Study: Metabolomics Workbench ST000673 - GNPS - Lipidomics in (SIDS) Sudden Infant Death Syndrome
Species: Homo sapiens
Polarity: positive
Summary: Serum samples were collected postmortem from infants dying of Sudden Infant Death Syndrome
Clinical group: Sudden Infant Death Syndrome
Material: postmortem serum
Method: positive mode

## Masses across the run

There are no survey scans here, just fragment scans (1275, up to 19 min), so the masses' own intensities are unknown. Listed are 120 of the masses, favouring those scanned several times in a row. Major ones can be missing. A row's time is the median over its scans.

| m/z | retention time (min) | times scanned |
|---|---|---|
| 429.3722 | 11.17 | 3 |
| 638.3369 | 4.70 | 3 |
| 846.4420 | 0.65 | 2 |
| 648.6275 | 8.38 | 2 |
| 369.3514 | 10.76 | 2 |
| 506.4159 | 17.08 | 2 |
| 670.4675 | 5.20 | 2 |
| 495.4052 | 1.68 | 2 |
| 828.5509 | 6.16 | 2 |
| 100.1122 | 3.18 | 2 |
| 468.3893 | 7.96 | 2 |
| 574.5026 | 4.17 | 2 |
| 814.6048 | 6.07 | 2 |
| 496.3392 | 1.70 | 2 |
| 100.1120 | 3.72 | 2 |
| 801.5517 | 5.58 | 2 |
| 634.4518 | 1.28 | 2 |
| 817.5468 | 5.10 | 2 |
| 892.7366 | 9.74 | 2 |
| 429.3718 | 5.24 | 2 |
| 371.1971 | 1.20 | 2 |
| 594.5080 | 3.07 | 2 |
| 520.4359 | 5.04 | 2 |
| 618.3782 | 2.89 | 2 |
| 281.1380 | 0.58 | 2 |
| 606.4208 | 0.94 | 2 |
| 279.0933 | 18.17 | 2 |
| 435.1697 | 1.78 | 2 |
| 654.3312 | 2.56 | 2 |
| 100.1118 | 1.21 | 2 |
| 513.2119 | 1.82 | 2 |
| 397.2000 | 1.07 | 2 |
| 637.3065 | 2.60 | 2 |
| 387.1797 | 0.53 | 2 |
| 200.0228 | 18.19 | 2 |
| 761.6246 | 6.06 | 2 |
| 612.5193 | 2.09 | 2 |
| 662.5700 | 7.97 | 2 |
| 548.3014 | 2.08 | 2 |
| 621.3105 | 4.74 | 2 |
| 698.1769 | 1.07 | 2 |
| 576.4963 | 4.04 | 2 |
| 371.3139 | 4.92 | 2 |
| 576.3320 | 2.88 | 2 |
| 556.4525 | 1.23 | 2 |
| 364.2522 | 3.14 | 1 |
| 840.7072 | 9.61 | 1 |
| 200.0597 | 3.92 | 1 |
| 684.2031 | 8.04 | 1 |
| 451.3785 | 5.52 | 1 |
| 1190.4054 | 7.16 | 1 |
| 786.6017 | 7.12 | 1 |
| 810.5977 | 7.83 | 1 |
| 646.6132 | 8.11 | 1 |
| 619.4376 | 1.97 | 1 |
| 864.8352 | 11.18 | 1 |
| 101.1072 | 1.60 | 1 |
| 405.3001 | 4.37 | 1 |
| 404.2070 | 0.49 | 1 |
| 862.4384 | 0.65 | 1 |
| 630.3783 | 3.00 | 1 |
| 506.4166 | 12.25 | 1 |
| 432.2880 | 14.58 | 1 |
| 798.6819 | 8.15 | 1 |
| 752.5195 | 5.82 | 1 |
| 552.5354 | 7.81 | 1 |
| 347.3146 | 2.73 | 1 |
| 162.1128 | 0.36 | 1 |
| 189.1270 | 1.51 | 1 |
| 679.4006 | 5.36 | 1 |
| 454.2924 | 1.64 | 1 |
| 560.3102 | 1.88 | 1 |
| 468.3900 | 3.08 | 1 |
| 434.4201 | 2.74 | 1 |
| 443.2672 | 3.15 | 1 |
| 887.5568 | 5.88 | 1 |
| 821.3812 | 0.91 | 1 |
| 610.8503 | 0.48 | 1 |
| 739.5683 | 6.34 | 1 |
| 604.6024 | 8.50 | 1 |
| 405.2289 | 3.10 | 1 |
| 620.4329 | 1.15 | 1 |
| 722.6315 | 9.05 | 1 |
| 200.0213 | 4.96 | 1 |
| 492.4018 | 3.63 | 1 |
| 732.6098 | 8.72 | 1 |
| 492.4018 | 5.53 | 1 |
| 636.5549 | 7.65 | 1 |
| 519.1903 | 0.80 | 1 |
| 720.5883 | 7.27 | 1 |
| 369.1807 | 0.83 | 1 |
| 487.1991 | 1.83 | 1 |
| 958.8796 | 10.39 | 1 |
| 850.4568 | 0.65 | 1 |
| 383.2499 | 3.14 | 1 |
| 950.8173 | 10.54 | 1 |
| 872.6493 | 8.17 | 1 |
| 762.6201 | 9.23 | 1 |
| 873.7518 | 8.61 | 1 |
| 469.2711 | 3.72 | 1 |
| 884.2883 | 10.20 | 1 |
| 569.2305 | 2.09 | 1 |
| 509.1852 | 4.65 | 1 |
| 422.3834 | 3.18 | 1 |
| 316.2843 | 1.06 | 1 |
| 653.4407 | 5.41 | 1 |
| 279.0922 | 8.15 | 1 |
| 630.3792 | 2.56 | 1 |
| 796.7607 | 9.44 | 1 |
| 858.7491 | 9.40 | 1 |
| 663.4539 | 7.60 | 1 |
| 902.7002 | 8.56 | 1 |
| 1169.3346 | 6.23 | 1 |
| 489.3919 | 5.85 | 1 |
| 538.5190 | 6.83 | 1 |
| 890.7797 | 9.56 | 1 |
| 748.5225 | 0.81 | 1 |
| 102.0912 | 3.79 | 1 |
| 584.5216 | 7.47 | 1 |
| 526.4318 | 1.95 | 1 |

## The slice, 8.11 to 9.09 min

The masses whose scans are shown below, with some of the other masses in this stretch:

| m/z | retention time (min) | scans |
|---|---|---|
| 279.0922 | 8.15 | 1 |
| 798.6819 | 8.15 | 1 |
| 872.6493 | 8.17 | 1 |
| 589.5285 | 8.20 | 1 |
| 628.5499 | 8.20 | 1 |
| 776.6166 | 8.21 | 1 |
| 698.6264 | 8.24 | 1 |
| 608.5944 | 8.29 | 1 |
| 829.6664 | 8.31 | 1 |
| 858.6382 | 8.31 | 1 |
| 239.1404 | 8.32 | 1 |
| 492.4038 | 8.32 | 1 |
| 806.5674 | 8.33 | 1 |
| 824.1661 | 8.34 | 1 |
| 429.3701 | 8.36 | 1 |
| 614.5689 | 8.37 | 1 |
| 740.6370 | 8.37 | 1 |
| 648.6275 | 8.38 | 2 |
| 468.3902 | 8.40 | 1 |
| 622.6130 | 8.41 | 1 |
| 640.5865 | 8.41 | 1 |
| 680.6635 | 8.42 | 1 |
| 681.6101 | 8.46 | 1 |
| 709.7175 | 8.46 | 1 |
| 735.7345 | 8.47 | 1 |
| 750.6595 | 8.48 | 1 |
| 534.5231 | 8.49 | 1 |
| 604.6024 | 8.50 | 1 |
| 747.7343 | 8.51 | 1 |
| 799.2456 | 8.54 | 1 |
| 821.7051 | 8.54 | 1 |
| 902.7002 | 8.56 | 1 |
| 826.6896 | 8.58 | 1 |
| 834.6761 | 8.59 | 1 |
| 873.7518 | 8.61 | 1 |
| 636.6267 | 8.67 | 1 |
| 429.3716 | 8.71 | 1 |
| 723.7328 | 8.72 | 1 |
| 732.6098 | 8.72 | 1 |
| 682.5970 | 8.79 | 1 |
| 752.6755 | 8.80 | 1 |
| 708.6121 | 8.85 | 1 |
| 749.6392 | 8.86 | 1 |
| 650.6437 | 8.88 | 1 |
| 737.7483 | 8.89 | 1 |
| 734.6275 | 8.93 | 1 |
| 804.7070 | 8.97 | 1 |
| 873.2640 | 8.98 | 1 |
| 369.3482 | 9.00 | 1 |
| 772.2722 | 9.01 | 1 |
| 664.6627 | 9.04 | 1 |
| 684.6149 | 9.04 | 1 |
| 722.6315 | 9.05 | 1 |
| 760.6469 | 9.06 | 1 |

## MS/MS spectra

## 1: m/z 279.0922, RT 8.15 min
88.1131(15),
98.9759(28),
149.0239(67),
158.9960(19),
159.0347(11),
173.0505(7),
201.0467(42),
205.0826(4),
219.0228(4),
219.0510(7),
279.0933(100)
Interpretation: The ion is C18H16OP+.

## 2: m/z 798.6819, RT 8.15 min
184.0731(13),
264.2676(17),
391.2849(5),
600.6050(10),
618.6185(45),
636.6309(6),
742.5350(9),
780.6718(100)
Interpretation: Ion C47H92NO8+, likely [M+H]+ of C47H91NO8; structure open. Likely class: Sphingolipids.
Peak assignments: 780.6718 = C47H90NO7+ loss of H2O | 636.6309 = C41H82NO3+ | 618.6185 = C41H80NO2+ | 600.6050 = C41H78NO+ | 391.2849 = C24H39O4+ | 264.2676 = C18H34N+

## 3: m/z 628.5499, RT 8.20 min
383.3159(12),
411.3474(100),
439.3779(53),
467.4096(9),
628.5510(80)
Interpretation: Lipid: TG 34:0 (C37H70O6, [M+NH4]+).
Peak assignments: 628.5510 = C37H74NO6+ precursor | 467.4096 = C29H55O4+ | 439.3779 = C27H51O4+ | 411.3474 = C25H47O4+ | 383.3159 = C23H43O4+

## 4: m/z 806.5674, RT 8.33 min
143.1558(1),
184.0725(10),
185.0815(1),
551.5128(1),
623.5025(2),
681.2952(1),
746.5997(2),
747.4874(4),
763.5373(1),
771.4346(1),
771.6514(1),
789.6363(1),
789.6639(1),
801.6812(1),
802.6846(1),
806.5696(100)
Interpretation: Lipid: PC 38:6 (C46H80NO8P, [M+H]+).
Peak assignments: 806.5696 = C46H81NO8P+ precursor | 185.0815 = C9H13O4+ | 184.0725 = C5H15NO4P+

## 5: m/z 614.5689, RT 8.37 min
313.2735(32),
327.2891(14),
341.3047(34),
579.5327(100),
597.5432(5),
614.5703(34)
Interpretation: diacylglycerol; DG 34:0; C37H72O5; [M+NH4]+.
Peak assignments: 614.5703 = C37H76NO5+ precursor | 597.5432 = C37H73O5+ loss of NH3 | 579.5327 = C37H71O4+ loss of H2O + NH3 | 341.3047 = C21H41O3+ | 327.2891 = C20H39O3+ | 313.2735 = C19H37O3+

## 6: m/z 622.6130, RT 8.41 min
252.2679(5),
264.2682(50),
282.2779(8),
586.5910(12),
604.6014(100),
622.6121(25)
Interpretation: Level 3: Cer 18:1;O2/22:0 | C40H79NO3 | [M+H]+.
Peak assignments: 622.6121 = C40H80NO3+ precursor | 604.6014 = C40H78NO2+ loss of H2O | 586.5910 = C40H76NO+ loss of 2 H2O | 282.2779 = C18H36NO+ | 264.2682 = C18H34N+ | 252.2679 = C17H34N+

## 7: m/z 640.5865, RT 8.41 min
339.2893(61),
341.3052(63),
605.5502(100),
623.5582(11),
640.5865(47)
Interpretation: Lipid: DG 18:0_18:1 (C39H74O5, [M+NH4]+).
Peak assignments: 640.5865 = C39H78NO5+ precursor | 623.5582 = C39H75O5+ loss of NH3 | 605.5502 = C39H73O4+ loss of H2O + NH3 | 341.3052 = C21H41O3+ | 339.2893 = C21H39O3+

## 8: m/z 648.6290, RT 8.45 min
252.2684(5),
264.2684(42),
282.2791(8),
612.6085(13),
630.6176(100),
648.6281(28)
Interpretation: The fragments point to ceramide: Cer 18:1;O2/24:1, C42H81NO3, [M+H]+. Double-bond positions are not determined.
Peak assignments: 648.6281 = C42H82NO3+ precursor | 630.6176 = C42H80NO2+ loss of H2O | 612.6085 = C42H78NO+ loss of 2 H2O | 282.2791 = C18H36NO+ | 264.2684 = C18H34N+ | 252.2684 = C17H34N+

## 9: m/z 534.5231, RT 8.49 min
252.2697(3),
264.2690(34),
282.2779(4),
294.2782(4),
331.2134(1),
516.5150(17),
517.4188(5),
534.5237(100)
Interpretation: Fragments are those of a ceramide. Mass fits Cer 18:1;O2/17:0, C35H69NO3, as [M+H-H2O]+.
Peak assignments: 534.5237 = C35H68NO2+ precursor | 516.5150 = C35H66NO+ loss of H2O | 294.2782 = C19H36NO+ | 282.2779 = C18H36NO+ | 264.2690 = C18H34N+ | 252.2697 = C17H34N+

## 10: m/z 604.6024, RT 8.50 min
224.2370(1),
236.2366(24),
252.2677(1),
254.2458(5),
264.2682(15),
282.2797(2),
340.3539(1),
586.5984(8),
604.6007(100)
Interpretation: The ion is C40H78NO2+. Likely class: Sphingolipids.
Peak assignments: 604.6007 = C40H78NO2+ precursor | 282.2797 = C18H36NO+ | 264.2682 = C18H34N+ | 252.2677 = C17H34N+ | 236.2366 = C16H30N+ | 224.2370 = C15H30N+

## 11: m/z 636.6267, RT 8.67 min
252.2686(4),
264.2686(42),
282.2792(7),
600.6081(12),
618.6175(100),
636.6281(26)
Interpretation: Lipid: Cer 18:1;O2/23:0 (C41H81NO3, [M+H]+). Double-bond positions are not determined.
Peak assignments: 636.6281 = C41H82NO3+ precursor | 618.6175 = C41H80NO2+ loss of H2O | 600.6081 = C41H78NO+ loss of 2 H2O | 282.2792 = C18H36NO+ | 264.2686 = C18H34N+ | 252.2686 = C17H34N+

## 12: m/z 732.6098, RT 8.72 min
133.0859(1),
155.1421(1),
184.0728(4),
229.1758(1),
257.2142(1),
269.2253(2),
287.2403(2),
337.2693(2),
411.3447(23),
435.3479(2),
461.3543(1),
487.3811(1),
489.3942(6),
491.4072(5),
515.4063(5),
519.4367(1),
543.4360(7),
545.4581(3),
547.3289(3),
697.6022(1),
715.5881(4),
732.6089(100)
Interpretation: Lipid: TG 42:4 (C45H78O6, [M+NH4]+).
Peak assignments: 732.6089 = C45H82NO6+ precursor | 715.5881 = C45H79O6+ loss of NH3 | 545.4581 = C35H61O4+ | 491.4072 = C31H55O4+ | 489.3942 = C31H53O4+ | 487.3811 = C31H51O4+ | 435.3479 = C27H47O4+ | 411.3447 = C25H47O4+ | 269.2253 = C20H29+

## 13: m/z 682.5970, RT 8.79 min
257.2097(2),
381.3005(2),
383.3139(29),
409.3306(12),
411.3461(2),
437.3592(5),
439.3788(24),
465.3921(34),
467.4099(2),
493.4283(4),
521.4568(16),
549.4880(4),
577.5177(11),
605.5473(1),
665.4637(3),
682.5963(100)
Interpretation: Level 3: TG 38:1 | C41H76O6 | [M+NH4]+. Sum composition; the individual chains are not resolved.
Peak assignments: 682.5963 = C41H80NO6+ precursor | 605.5473 = C39H73O4+ loss of C2H7NO2 | 577.5177 = C37H69O4+ | 549.4880 = C35H65O4+ | 521.4568 = C33H61O4+ | 493.4283 = C31H57O4+ | 467.4099 = C29H55O4+ | 465.3921 = C29H53O4+ | 439.3788 = C27H51O4+ | 411.3461 = C25H47O4+ | 409.3306 = C25H45O4+ | 383.3139 = C23H43O4+ | 381.3005 = C23H41O4+ | 257.2097 = C15H29O3+

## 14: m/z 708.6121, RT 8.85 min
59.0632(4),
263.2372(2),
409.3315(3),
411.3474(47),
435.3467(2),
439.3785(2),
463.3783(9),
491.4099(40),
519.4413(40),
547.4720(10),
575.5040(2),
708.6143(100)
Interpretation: triacylglycerol; TG 40:2; C43H78O6; [M+NH4]+.
Peak assignments: 708.6143 = C43H82NO6+ precursor | 575.5040 = C37H67O4+ | 547.4720 = C35H63O4+ | 519.4413 = C33H59O4+ | 491.4099 = C31H55O4+ | 463.3783 = C29H51O4+ | 439.3785 = C27H51O4+ | 435.3467 = C27H47O4+ | 411.3474 = C25H47O4+ | 409.3315 = C25H45O4+ | 263.2372 = C18H31O+

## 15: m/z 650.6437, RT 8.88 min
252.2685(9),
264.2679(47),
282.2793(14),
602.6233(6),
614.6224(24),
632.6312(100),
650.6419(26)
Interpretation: The fragments point to ceramide: Cer 18:1;O2/24:0, C42H83NO3, [M+H]+.
Peak assignments: 650.6419 = C42H84NO3+ precursor | 632.6312 = C42H82NO2+ loss of H2O | 614.6224 = C42H80NO+ loss of 2 H2O | 602.6233 = C41H80NO+ loss of CH4O2 | 282.2793 = C18H36NO+ | 264.2679 = C18H34N+ | 252.2685 = C17H34N+

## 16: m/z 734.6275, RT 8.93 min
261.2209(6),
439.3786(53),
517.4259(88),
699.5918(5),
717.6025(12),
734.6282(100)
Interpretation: triacylglycerol; TG 42:3; C45H80O6; [M+NH4]+.
Peak assignments: 734.6282 = C45H84NO6+ precursor | 717.6025 = C45H81O6+ loss of NH3 | 699.5918 = C45H79O5+ loss of H2O + NH3 | 517.4259 = C33H57O4+ | 439.3786 = C27H51O4+ | 261.2209 = C18H29O+

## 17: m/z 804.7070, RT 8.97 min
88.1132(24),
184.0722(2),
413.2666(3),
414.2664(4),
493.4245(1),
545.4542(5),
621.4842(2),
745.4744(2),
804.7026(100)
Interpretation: The ion is C50H94NO6+.

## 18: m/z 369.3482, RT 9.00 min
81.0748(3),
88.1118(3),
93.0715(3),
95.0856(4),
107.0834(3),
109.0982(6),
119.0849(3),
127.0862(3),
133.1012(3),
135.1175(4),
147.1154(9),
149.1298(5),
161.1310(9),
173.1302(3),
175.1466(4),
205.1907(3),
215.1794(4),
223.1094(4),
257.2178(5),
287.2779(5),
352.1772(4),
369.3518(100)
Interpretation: Small ions: 135.1175 C10H15+, 133.1012 C10H13+, 119.0849 C9H11+, 95.0856 C7H11+, 88.1118 C5H14N+.

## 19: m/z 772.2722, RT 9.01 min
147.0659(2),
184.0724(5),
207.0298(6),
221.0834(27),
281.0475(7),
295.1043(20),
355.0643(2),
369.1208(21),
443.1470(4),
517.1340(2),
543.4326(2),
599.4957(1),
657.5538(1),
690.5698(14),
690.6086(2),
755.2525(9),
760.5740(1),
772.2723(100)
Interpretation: Reads as siloxane background ion.

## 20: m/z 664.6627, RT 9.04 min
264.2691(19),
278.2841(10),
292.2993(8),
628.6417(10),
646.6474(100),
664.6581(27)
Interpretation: Ion C43H86NO3+, likely [M+H]+ of C43H85NO3; structure open. Likely class: Sphingolipids.
Peak assignments: 664.6581 = C43H86NO3+ precursor | 646.6474 = C43H84NO2+ loss of H2O | 628.6417 = C43H82NO+ loss of 2 H2O | 292.2993 = C20H38N+ | 278.2841 = C19H36N+ | 264.2691 = C18H34N+

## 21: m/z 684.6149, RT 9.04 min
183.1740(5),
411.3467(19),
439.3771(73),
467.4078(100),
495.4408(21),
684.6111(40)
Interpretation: Level 3: TG 38:0 | C41H78O6 | [M+NH4]+. Sum composition; the individual chains are not resolved.
Peak assignments: 684.6111 = C41H82NO6+ precursor | 495.4408 = C31H59O4+ | 467.4078 = C29H55O4+ | 439.3771 = C27H51O4+ | 411.3467 = C25H47O4+ | 183.1740 = C12H23O+

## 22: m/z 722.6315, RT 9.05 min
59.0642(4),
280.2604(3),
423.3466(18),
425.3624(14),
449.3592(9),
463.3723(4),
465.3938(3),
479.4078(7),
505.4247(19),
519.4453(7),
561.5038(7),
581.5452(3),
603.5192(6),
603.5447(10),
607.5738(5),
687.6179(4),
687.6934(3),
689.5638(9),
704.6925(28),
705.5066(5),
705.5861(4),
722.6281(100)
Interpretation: Best ion formula, uncertain: C44H84NO6+. This scan alone may not settle the call.

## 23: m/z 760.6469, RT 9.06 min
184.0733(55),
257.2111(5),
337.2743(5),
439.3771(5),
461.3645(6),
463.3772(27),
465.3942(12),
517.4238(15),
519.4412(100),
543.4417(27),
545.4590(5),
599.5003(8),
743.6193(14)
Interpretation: [M+NH4]+ of TG 44:4, C47H82O6 (rule-based lipid annotation).
Peak assignments: 743.6193 = C47H83O6+ loss of NH3 | 599.5003 = C39H67O4+ | 545.4590 = C35H61O4+ | 543.4417 = C35H59O4+ | 519.4412 = C33H59O4+ | 517.4238 = C33H57O4+ | 465.3942 = C29H53O4+ | 463.3772 = C29H51O4+ | 461.3645 = C29H49O4+ | 439.3771 = C27H51O4+ | 337.2743 = C21H37O3+ | 257.2111 = C15H29O3+

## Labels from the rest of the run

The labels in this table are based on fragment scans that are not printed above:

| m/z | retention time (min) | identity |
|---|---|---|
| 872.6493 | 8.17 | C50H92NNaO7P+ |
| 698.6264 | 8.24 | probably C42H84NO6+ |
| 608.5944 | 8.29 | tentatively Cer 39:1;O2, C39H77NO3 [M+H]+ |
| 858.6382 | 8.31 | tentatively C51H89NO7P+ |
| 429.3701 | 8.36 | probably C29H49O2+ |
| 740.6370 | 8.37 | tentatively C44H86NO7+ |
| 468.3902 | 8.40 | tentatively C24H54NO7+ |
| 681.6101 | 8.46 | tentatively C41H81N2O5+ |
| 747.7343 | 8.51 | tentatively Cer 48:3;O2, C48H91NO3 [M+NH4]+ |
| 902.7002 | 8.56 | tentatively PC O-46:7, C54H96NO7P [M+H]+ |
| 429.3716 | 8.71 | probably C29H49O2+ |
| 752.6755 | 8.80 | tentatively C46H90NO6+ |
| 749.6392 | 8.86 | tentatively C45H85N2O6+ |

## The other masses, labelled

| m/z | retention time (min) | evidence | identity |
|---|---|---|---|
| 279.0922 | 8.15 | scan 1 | probably C18H16OP+ |
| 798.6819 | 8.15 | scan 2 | probably C47H91NO8 [M+H]+ |
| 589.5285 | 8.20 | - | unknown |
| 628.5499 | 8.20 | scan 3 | TG 34:0, C37H70O6 [M+NH4]+ |
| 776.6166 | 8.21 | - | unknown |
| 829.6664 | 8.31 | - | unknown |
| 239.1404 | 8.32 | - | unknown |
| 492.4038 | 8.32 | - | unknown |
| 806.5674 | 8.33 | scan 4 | PC 38:6, C46H80NO8P [M+H]+ |
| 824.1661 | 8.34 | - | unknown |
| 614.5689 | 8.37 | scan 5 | DG 34:0, C37H72O5 [M+NH4]+ |
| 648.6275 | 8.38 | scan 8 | Cer 18:1;O2/24:1, C42H81NO3 [M+H]+ |
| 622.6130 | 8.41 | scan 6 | Cer 18:1;O2/22:0, C40H79NO3 [M+H]+ |
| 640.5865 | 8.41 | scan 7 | DG 18:0_18:1, C39H74O5 [M+NH4]+ |
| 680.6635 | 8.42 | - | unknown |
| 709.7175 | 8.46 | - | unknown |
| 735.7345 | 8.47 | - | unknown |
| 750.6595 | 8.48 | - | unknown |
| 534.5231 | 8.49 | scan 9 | Cer 18:1;O2/17:0, C35H69NO3 [M+H-H2O]+ |
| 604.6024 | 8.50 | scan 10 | C40H78NO2+ |
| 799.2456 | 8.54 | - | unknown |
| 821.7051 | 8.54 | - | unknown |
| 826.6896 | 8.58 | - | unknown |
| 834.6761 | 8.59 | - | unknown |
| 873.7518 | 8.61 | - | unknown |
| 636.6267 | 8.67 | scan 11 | Cer 18:1;O2/23:0, C41H81NO3 [M+H]+ |
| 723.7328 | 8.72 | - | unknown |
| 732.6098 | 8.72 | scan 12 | TG 42:4, C45H78O6 [M+NH4]+ |
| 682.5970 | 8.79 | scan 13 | TG 38:1, C41H76O6 [M+NH4]+ |
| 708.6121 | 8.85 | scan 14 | TG 40:2, C43H78O6 [M+NH4]+ |
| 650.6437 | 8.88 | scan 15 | Cer 18:1;O2/24:0, C42H83NO3 [M+H]+ |
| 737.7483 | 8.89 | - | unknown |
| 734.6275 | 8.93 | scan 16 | TG 42:3, C45H80O6 [M+NH4]+ |
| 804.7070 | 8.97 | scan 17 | probably C50H94NO6+ |
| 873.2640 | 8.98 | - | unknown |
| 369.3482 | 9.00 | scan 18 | unknown |
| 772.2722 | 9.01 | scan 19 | probably a siloxane background ion |
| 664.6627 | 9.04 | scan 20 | probably C43H85NO3 [M+H]+ |
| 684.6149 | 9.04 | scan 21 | TG 38:0, C41H78O6 [M+NH4]+ |
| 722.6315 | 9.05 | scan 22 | tentatively C44H84NO6+ |
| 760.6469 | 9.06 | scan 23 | TG 44:4, C47H82O6 [M+NH4]+ |